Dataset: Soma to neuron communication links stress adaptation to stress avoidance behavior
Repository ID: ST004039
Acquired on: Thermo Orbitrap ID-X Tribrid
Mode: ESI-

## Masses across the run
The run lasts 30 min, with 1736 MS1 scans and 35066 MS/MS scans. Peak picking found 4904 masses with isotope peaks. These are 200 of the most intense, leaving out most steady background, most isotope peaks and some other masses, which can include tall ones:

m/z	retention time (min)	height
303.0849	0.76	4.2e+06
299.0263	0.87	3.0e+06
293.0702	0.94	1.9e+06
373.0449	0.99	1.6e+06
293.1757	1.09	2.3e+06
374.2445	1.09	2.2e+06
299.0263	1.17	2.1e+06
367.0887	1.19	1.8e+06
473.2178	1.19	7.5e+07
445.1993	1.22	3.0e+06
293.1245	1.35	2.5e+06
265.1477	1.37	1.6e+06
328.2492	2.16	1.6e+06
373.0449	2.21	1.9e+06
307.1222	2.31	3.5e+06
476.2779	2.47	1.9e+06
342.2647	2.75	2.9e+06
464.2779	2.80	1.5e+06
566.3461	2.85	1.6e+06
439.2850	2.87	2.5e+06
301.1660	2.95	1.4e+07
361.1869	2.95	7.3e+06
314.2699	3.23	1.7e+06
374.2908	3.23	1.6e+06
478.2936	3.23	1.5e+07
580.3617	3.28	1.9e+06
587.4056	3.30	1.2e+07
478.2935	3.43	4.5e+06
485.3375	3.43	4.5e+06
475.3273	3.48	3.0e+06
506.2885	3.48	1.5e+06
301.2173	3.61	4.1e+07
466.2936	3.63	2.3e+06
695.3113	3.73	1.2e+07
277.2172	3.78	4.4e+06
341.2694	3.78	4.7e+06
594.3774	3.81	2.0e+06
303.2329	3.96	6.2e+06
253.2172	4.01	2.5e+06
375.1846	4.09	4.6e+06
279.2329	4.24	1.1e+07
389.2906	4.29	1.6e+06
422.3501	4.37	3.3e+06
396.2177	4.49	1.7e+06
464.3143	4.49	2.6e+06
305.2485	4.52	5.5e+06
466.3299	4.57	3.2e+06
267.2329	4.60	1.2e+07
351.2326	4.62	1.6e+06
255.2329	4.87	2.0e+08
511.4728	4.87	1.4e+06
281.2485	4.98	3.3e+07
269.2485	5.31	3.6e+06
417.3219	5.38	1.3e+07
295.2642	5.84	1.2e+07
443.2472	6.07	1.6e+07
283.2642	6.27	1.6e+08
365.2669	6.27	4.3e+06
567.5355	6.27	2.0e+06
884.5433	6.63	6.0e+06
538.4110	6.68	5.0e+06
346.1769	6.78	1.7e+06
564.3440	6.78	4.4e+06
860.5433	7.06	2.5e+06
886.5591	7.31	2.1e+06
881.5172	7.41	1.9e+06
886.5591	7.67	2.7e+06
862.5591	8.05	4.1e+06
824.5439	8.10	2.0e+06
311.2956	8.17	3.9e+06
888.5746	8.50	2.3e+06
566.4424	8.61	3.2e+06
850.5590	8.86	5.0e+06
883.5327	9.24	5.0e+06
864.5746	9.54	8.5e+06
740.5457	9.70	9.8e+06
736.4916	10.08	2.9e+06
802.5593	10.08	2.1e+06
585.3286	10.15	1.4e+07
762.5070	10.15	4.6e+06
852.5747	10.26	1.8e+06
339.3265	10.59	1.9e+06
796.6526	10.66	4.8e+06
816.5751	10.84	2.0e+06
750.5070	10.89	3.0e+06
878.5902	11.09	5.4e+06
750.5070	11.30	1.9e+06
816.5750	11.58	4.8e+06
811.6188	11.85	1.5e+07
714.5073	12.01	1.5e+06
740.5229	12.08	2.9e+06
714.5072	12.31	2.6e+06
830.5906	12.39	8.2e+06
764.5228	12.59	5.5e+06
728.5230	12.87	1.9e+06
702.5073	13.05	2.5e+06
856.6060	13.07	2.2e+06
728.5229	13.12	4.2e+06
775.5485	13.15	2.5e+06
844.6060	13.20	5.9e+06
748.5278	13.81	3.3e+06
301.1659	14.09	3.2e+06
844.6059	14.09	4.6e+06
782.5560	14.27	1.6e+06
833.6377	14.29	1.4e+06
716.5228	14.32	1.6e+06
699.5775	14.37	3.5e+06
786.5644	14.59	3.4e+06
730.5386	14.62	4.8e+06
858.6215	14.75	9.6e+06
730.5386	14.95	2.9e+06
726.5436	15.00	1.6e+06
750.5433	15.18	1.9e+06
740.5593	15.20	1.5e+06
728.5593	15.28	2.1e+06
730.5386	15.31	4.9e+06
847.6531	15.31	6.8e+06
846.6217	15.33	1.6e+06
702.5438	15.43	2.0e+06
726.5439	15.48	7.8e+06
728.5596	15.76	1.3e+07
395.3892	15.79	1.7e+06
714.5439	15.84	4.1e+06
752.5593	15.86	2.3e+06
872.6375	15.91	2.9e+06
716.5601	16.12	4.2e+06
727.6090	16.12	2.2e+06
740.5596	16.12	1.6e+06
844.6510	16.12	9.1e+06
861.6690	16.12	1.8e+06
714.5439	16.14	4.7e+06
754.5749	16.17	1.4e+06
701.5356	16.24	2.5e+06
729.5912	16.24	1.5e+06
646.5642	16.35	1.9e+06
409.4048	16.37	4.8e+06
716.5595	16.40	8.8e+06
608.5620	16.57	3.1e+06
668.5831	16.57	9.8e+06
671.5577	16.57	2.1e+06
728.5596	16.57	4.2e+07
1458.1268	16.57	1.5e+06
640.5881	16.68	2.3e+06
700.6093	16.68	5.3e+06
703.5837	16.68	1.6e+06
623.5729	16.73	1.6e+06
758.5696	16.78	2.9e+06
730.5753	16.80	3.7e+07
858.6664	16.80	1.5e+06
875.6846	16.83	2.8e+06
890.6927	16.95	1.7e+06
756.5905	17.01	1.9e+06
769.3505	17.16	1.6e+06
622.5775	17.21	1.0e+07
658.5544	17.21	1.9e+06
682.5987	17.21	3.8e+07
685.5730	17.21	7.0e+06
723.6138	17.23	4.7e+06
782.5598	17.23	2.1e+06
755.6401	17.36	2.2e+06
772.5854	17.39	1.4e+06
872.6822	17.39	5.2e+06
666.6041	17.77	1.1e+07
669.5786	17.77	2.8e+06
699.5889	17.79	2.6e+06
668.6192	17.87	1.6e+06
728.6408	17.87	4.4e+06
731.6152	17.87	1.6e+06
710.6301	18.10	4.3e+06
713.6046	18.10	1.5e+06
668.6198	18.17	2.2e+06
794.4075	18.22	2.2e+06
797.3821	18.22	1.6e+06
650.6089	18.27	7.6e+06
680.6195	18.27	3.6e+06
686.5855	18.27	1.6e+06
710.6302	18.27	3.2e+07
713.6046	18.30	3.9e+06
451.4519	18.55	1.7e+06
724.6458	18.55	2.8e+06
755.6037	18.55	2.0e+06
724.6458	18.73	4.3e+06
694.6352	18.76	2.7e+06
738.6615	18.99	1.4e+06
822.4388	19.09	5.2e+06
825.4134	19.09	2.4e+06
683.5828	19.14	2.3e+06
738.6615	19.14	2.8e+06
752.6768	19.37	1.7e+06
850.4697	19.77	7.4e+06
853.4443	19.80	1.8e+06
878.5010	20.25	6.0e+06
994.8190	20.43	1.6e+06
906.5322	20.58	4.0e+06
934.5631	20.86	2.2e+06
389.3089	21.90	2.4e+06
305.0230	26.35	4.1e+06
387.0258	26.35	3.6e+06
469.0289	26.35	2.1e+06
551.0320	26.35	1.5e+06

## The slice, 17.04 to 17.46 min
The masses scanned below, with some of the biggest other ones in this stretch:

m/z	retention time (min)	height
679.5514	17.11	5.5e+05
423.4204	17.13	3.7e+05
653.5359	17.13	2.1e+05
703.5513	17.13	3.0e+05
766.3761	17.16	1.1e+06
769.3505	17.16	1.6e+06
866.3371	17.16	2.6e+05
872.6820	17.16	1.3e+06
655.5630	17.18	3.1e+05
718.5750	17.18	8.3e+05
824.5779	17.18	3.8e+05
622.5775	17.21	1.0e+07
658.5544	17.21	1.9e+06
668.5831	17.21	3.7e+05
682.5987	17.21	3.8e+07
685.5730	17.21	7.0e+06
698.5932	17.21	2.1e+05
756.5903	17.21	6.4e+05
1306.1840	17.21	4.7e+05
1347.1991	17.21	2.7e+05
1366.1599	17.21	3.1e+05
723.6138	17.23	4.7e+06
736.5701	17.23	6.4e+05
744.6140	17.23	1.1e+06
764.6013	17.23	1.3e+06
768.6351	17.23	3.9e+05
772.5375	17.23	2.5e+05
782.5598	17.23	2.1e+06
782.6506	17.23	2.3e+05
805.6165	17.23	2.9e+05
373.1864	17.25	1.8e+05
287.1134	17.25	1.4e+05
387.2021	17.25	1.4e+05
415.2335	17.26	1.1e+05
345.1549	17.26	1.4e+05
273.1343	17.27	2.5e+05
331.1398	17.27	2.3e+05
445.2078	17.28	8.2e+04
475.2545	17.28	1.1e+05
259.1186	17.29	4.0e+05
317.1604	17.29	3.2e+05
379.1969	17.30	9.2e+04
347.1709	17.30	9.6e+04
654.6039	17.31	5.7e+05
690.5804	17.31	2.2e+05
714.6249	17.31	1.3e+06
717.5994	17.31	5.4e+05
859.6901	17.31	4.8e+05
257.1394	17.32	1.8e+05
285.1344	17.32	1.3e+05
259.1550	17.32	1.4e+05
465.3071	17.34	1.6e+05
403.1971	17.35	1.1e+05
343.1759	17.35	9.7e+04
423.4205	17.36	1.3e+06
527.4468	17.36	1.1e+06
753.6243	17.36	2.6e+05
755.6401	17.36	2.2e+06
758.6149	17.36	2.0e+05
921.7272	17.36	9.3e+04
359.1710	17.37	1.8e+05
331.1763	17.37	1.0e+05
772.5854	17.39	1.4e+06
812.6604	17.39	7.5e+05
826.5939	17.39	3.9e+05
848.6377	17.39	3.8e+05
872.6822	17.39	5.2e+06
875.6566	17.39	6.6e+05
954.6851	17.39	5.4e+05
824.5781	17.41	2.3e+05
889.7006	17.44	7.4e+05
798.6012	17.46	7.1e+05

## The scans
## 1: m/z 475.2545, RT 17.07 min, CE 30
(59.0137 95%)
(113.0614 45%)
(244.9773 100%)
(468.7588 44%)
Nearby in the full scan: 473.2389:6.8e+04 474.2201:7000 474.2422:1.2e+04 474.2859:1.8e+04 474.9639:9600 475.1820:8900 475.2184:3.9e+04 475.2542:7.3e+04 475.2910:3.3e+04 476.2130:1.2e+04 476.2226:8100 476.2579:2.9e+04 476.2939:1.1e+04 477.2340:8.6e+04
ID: Best ion formula, uncertain: C23H39O10-. A better scan would help confirm this. Some main peaks are unassigned, so the spectrum may be mixed. The spectrum may be mixed.

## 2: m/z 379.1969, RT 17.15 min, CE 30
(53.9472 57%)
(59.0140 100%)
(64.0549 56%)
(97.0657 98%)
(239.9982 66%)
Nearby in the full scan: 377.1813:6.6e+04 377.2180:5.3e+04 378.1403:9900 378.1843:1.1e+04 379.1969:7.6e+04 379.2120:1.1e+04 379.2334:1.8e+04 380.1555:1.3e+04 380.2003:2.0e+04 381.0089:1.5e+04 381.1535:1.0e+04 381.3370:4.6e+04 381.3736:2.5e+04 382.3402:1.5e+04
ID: Best ion formula, uncertain: C17H31O9-.
Peaks:
97.0657: C6H9O-
59.0140: C2H3O2-

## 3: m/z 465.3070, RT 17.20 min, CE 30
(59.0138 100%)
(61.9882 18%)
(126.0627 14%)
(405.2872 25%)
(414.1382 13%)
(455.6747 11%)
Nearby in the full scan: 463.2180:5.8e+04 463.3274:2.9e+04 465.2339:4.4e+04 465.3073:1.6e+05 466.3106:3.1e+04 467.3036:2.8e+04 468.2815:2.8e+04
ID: Precursor loses C2H4O2 to 405.2872. Tentative formulas, best first: C24H41N4O5-, score 0.09.

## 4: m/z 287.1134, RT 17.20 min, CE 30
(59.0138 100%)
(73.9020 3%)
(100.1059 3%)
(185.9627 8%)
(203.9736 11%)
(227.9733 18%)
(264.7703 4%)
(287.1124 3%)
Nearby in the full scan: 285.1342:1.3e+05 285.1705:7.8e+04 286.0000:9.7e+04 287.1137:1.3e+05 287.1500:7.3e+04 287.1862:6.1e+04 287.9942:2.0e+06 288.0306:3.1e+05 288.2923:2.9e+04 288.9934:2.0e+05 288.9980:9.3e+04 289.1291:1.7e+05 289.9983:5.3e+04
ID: Best ion formula, uncertain: C13H19O7-. Another ion of the same compound would help confirm this. The spectrum may be mixed.
Peaks:
287.1124: precursor
59.0138: C2H3O2-

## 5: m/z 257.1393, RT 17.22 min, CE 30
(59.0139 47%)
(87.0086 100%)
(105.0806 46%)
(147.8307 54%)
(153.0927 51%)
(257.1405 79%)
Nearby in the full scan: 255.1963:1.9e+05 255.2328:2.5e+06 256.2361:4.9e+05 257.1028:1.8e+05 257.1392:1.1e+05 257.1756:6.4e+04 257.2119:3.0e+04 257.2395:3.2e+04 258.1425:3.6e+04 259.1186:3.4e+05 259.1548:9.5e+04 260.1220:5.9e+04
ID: Best ion formula, uncertain: C13H21O5-. The spectrum may be mixed.
Peaks:
257.1405: precursor
153.0927: C9H13O2- (loss of C4H8O3)
87.0086: C3H3O3- (loss of C10H18O2)
59.0139: C2H3O2- (loss of C11H18O3)

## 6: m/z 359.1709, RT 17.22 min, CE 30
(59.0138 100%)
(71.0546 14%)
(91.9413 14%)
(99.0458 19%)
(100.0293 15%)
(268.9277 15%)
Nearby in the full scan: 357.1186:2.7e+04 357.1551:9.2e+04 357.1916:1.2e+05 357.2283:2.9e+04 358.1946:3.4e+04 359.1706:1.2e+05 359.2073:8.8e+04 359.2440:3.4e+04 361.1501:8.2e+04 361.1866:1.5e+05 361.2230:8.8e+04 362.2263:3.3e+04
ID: Best ion formula, uncertain: C17H27O8-. The spectrum may be mixed.
Peaks:
99.0458: C5H7O2-
59.0138: C2H3O2-

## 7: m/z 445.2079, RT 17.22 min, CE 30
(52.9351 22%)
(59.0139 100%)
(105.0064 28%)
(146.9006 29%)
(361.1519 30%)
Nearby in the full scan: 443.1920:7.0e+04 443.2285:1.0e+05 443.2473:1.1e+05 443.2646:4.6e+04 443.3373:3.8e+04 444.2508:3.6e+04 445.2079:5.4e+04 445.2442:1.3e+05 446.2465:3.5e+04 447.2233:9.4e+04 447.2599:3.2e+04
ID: Best ion formula, uncertain: C21H33O10-. A better scan would help confirm this. The spectrum may be mixed.

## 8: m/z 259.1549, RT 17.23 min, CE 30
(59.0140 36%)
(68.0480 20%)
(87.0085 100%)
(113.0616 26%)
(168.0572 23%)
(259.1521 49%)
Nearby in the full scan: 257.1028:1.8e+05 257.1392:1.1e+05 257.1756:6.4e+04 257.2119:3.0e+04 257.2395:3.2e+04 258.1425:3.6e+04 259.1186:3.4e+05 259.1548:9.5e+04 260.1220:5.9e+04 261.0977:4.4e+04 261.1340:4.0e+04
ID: Ion C13H23O5-, likely [M-H]- of C13H24O5; structure open. The spectrum may be mixed.
Peaks:
259.1521: precursor
113.0616: C6H9O2- (loss of C7H14O3)
87.0085: C3H3O3- (loss of C10H20O2)
59.0140: C2H3O2-

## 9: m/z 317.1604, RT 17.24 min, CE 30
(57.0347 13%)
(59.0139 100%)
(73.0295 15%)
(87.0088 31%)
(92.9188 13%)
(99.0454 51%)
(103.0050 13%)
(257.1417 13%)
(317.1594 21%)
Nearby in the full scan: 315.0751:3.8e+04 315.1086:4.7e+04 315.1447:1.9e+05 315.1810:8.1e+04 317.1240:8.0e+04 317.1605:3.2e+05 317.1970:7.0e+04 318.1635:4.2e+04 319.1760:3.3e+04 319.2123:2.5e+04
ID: Composition C15H25O7-; not identified further.
Peaks:
317.1594: precursor
99.0454: C5H7O2-
87.0088: C3H3O3-
73.0295: C3H5O2-
59.0139: C2H3O2-
57.0347: C3H5O-

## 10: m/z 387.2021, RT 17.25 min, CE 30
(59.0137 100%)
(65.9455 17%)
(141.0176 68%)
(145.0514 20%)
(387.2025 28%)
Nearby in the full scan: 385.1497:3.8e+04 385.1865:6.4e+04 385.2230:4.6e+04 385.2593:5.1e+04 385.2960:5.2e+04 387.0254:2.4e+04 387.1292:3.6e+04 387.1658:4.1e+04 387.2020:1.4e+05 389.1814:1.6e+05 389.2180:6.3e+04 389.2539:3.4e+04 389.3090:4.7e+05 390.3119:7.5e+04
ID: Composition C19H31O8-; not identified further.
Peaks:
387.2025: precursor
145.0514: C6H9O4-
59.0137: C2H3O2-

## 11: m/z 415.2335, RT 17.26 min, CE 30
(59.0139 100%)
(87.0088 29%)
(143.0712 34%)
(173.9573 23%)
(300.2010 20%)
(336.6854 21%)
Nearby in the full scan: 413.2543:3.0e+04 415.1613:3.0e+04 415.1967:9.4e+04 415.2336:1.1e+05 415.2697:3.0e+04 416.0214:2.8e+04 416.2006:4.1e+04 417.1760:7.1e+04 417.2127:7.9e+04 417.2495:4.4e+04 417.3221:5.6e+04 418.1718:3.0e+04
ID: Composition C21H35O8-; not identified further.
Peaks:
143.0712: C7H11O3-
87.0088: C3H3O3-
59.0139: C2H3O2-

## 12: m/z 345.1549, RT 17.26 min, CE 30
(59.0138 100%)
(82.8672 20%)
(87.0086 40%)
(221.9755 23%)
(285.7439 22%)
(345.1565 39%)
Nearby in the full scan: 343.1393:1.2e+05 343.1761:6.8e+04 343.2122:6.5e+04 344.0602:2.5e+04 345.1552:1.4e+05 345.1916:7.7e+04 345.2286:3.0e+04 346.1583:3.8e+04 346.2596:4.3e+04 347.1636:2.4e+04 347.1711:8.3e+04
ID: Composition C16H25O8-; not identified further.
Peaks:
345.1565: precursor
87.0086: C3H3O3-
59.0138: C2H3O2-

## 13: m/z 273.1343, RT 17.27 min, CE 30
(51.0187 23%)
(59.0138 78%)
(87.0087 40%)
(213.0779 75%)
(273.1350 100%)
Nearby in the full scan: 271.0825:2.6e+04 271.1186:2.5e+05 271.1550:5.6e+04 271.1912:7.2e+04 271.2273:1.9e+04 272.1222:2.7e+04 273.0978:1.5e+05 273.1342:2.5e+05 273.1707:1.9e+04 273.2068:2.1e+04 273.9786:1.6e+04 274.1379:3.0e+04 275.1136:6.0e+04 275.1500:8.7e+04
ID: Composition C13H21O6-; not identified further.
Peaks:
273.1350: precursor
87.0087: C3H3O3- (loss of C10H18O3)
59.0138: C2H3O2-

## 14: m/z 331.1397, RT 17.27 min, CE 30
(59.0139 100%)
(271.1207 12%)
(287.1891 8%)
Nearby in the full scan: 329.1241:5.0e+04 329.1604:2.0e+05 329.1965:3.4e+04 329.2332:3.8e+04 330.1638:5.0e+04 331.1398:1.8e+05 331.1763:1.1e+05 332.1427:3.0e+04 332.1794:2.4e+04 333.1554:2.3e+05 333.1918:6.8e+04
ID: Composition C15H23O8-; not identified further.
Peaks:
59.0139: C2H3O2-

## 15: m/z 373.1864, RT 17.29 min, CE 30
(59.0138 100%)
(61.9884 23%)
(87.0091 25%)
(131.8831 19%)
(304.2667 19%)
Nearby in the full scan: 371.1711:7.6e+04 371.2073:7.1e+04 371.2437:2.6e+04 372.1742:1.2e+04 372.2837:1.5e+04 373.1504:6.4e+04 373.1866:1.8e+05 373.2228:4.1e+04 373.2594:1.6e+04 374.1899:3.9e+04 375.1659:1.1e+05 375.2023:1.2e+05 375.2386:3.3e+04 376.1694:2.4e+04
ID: Composition C18H29O8-; not identified further.
Peaks:
87.0091: C3H3O3-
59.0138: C2H3O2-

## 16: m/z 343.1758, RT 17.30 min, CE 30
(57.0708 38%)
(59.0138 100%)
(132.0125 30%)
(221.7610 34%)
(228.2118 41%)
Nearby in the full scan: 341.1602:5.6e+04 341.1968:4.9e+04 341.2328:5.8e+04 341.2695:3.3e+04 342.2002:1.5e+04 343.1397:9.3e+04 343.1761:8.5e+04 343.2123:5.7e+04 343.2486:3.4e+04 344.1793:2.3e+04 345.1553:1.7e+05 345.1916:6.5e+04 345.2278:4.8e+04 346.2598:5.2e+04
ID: Composition C17H27O7-; not identified further.
Peaks:
59.0138: C2H3O2-
57.0708: C4H9-

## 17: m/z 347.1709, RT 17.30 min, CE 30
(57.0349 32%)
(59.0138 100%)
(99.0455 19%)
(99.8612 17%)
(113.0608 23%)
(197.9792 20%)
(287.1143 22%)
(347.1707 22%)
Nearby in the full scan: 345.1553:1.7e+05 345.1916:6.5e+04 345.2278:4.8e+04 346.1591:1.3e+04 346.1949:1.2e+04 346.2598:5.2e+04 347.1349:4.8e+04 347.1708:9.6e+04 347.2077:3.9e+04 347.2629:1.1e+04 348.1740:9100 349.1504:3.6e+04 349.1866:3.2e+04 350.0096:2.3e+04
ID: Composition C16H27O8-; not identified further.
Peaks:
347.1707: precursor
287.1143: C13H19O7- (loss of C3H8O)
113.0608: C6H9O2-
99.0455: C5H7O2-
59.0138: C2H3O2-
57.0349: C3H5O-

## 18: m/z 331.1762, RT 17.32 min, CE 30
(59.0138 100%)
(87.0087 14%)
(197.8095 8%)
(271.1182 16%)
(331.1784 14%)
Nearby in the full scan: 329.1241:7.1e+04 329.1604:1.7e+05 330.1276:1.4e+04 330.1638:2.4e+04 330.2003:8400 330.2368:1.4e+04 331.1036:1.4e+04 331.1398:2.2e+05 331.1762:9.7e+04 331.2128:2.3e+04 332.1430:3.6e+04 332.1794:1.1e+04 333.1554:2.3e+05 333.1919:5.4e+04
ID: Composition C16H27O7-; not identified further.
Peaks:
331.1784: precursor
271.1182: C13H19O6- (loss of C3H8O)
87.0087: C3H3O3-
59.0138: C2H3O2-

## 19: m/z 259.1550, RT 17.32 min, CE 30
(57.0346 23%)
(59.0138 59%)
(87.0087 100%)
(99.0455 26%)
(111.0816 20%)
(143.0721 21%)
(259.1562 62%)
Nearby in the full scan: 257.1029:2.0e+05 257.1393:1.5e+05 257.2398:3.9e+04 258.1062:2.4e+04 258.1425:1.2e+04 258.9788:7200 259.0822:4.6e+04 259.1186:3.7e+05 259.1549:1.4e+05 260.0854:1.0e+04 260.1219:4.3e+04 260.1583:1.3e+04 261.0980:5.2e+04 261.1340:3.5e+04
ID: Composition C13H23O5-; not identified further.
Peaks:
259.1562: precursor
143.0721: C7H11O3- (loss of C6H12O2)
111.0816: C7H11O- (loss of C6H12O4)
99.0455: C5H7O2- (loss of C8H16O3)
87.0087: C3H3O3- (loss of C10H20O2)
59.0138: C2H3O2-
57.0346: C3H5O-

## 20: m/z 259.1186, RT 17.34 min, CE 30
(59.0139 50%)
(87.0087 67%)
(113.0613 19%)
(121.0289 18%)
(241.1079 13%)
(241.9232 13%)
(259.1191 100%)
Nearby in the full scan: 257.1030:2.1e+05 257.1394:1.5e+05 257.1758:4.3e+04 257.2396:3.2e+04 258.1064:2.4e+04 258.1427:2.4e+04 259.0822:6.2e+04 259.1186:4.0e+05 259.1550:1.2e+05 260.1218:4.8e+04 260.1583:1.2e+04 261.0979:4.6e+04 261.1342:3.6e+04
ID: Composition C12H19O6-; not identified further.
Peaks:
259.1191: precursor
241.1079: C12H17O5- (loss of H2O)
121.0289: C7H5O2-
113.0613: C6H9O2- (loss of C6H10O4)
87.0087: C3H3O3- (loss of C9H16O3)
59.0139: C2H3O2-

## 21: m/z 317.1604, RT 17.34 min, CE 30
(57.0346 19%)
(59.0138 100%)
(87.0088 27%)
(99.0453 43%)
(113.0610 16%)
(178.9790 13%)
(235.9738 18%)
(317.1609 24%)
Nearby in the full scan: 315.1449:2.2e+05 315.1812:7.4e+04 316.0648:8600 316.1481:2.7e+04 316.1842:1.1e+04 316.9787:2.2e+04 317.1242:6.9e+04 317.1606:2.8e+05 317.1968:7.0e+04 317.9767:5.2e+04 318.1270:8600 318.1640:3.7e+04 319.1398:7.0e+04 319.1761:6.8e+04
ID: Composition C15H25O7-; not identified further.
Peaks:
317.1609: precursor
113.0610: C6H9O2-
99.0453: C5H7O2-
87.0088: C3H3O3-
59.0138: C2H3O2-
57.0346: C3H5O-

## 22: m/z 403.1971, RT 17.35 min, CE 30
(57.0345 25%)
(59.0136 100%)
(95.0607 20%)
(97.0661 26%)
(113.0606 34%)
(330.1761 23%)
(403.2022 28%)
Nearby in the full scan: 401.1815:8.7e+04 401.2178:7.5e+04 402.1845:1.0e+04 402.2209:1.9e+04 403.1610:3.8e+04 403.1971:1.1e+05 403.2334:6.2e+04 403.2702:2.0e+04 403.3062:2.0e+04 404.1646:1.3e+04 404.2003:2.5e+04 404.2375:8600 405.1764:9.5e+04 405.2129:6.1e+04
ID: Composition C19H31O9-; not identified further.
Peaks:
113.0606: C6H9O2-
97.0661: C6H9O-
59.0136: C2H3O2-
57.0345: C3H5O-

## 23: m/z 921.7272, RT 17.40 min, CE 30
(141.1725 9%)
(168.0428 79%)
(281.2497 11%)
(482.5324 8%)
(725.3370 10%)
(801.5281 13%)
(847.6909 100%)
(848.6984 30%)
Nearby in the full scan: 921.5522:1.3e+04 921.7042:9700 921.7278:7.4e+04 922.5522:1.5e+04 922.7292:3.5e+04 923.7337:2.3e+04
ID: A weak lead: SM 43:0;O4, C48H99N2O8P, [M+CH3COO]-.
Peaks:
847.6909: C47H96N2O8P- (loss of C3H6O2)
168.0428: C4H11NO4P-

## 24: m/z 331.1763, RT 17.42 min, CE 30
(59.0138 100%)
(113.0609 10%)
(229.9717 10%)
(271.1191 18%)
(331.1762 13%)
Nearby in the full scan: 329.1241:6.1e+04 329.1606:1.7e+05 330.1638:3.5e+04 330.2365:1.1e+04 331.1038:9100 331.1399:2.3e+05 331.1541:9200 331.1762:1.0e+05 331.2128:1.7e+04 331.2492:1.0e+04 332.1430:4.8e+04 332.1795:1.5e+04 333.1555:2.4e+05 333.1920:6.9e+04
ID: Composition C16H27O7-; not identified further. A better scan would help confirm this. The spectrum may be mixed.
Peaks:
331.1762: precursor
271.1191: C13H19O6- (loss of C3H8O)
113.0609: C6H9O2-
59.0138: C2H3O2-

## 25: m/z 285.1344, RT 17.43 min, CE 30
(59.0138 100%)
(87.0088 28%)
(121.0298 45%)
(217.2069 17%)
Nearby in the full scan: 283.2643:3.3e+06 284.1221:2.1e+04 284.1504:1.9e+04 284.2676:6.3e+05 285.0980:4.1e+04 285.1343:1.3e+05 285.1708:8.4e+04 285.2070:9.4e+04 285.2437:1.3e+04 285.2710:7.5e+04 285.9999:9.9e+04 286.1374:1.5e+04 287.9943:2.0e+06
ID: Best ion formula, uncertain: C14H21O6-. The spectrum may be mixed.
Peaks:
121.0298: C7H5O2- (loss of C7H16O4)
87.0088: C3H3O3- (loss of C11H18O3)
59.0138: C2H3O2-

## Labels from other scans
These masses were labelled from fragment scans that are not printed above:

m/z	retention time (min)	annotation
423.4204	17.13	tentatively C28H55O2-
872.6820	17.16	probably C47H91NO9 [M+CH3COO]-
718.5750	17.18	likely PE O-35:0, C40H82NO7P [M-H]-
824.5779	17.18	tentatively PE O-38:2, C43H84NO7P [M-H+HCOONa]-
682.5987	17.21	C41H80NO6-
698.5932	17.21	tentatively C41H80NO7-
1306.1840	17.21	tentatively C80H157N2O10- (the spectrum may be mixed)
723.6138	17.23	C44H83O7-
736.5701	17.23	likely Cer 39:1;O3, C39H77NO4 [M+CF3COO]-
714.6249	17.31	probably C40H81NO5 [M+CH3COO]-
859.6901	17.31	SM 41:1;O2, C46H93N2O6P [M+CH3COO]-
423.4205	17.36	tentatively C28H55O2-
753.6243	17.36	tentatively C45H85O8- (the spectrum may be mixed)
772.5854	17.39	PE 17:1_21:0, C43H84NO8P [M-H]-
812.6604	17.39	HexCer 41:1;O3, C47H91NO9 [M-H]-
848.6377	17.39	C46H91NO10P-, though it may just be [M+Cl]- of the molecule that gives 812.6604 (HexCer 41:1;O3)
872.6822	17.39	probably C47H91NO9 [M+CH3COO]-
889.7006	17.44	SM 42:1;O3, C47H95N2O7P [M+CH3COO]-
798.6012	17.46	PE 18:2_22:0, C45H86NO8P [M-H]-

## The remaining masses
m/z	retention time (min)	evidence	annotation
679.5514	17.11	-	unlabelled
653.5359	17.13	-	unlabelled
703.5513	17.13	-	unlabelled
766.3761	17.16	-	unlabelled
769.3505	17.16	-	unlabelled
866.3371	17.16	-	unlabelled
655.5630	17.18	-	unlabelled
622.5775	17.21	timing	probably [M-H]- of the molecule that gives 736.5701 (likely Cer 39:1;O3)
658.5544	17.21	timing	probably [M+Cl]- of the molecule that gives 736.5701 (likely Cer 39:1;O3)
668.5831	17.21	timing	probably [M+HCOO]- of the molecule that gives 736.5701 (likely Cer 39:1;O3)
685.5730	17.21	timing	probably [M+NO3]- of the molecule that gives 736.5701 (likely Cer 39:1;O3)
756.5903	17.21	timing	probably [M-H]- of the molecule that gives 824.5779 (tentatively PE O-38:2)
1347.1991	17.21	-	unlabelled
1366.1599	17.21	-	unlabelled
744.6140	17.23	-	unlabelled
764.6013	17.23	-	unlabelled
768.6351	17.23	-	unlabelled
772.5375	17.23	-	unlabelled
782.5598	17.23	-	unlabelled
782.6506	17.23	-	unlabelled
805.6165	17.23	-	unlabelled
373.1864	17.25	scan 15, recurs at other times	C18H29O8- (perhaps background, or a peak's tail)
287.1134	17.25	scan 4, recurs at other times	tentatively C13H19O7- (the spectrum may be mixed) (perhaps background, or a peak's tail)
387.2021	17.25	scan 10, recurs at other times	C19H31O8- (perhaps background, or a peak's tail)
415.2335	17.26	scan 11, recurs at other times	C21H35O8- (perhaps background, or a peak's tail)
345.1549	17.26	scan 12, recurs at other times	C16H25O8- (perhaps background, or a peak's tail)
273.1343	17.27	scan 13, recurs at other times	C13H21O6- (perhaps background, or a peak's tail)
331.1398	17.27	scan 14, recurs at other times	C15H23O8- (perhaps background, or a peak's tail)
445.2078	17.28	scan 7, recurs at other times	tentatively C21H33O10- (the spectrum may be mixed) (perhaps background, or a peak's tail)
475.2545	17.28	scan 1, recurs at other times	tentatively C23H39O10- (the spectrum may be mixed) (perhaps background, or a peak's tail)
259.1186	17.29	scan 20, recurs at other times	C12H19O6- (perhaps background, or a peak's tail)
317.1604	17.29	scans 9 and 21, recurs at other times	C15H25O7- (perhaps background, or a peak's tail)
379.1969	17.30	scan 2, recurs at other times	tentatively C17H31O9- (perhaps background, or a peak's tail)
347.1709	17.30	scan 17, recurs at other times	C16H27O8- (perhaps background, or a peak's tail)
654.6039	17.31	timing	probably [M-H]- of the molecule that gives 714.6249 (C40H81NO5)
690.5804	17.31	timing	probably [M+Cl]- of the molecule that gives 714.6249 (C40H81NO5)
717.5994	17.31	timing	probably [M+NO3]- of the molecule that gives 714.6249 (C40H81NO5)
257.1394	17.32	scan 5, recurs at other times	tentatively C13H21O5- (the spectrum may be mixed) (perhaps background, or a peak's tail)
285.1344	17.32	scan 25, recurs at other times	tentatively C14H21O6- (the spectrum may be mixed) (perhaps background, or a peak's tail)
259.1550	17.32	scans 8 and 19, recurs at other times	probably C13H24O5 [M-H]- (the spectrum may be mixed) (perhaps background, or a peak's tail)
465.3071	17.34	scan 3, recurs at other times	unlabelled (perhaps background, or a peak's tail)
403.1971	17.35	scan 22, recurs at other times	C19H31O9- (perhaps background, or a peak's tail)
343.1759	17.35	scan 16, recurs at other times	C17H27O7- (perhaps background, or a peak's tail)
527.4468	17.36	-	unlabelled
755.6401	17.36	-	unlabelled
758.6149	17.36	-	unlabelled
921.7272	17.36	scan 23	tentatively SM 43:0;O4, C48H99N2O8P [M+CH3COO]-
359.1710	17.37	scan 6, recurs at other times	tentatively C17H27O8- (the spectrum may be mixed) (perhaps background, or a peak's tail)
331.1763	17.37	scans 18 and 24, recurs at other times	C16H27O7- (perhaps background, or a peak's tail)
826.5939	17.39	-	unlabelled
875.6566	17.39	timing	probably [M+NO3]- of the molecule that gives 812.6604 (HexCer 41:1;O3)
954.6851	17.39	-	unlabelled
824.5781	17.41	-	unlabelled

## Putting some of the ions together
- At 17.18 min, 2 masses probably come from one molecule, tentatively PE O-38:2 (C43H84NO7P): 824.5779 [M-H+HCOONa]- and 756.5903 [M-H]-.
- At 17.23 min, 5 masses probably come from one molecule, likely Cer 39:1;O3 (C39H77NO4): 736.5701 [M+CF3COO]-, 622.5775 [M-H]-, 668.5831 [M+HCOO]-, 658.5544 [M+Cl]- and 685.5730 [M+NO3]-.
- At 17.31 min, 4 masses probably come from one molecule, C40H81NO5: 714.6249 [M+CH3COO]-, 654.6039 [M-H]-, 690.5804 [M+Cl]- and 717.5994 [M+NO3]-.
- At 17.39 min, 2 masses probably come from one molecule, HexCer 41:1;O3 (C47H91NO9): 812.6604 [M-H]- and 875.6566 [M+NO3]-.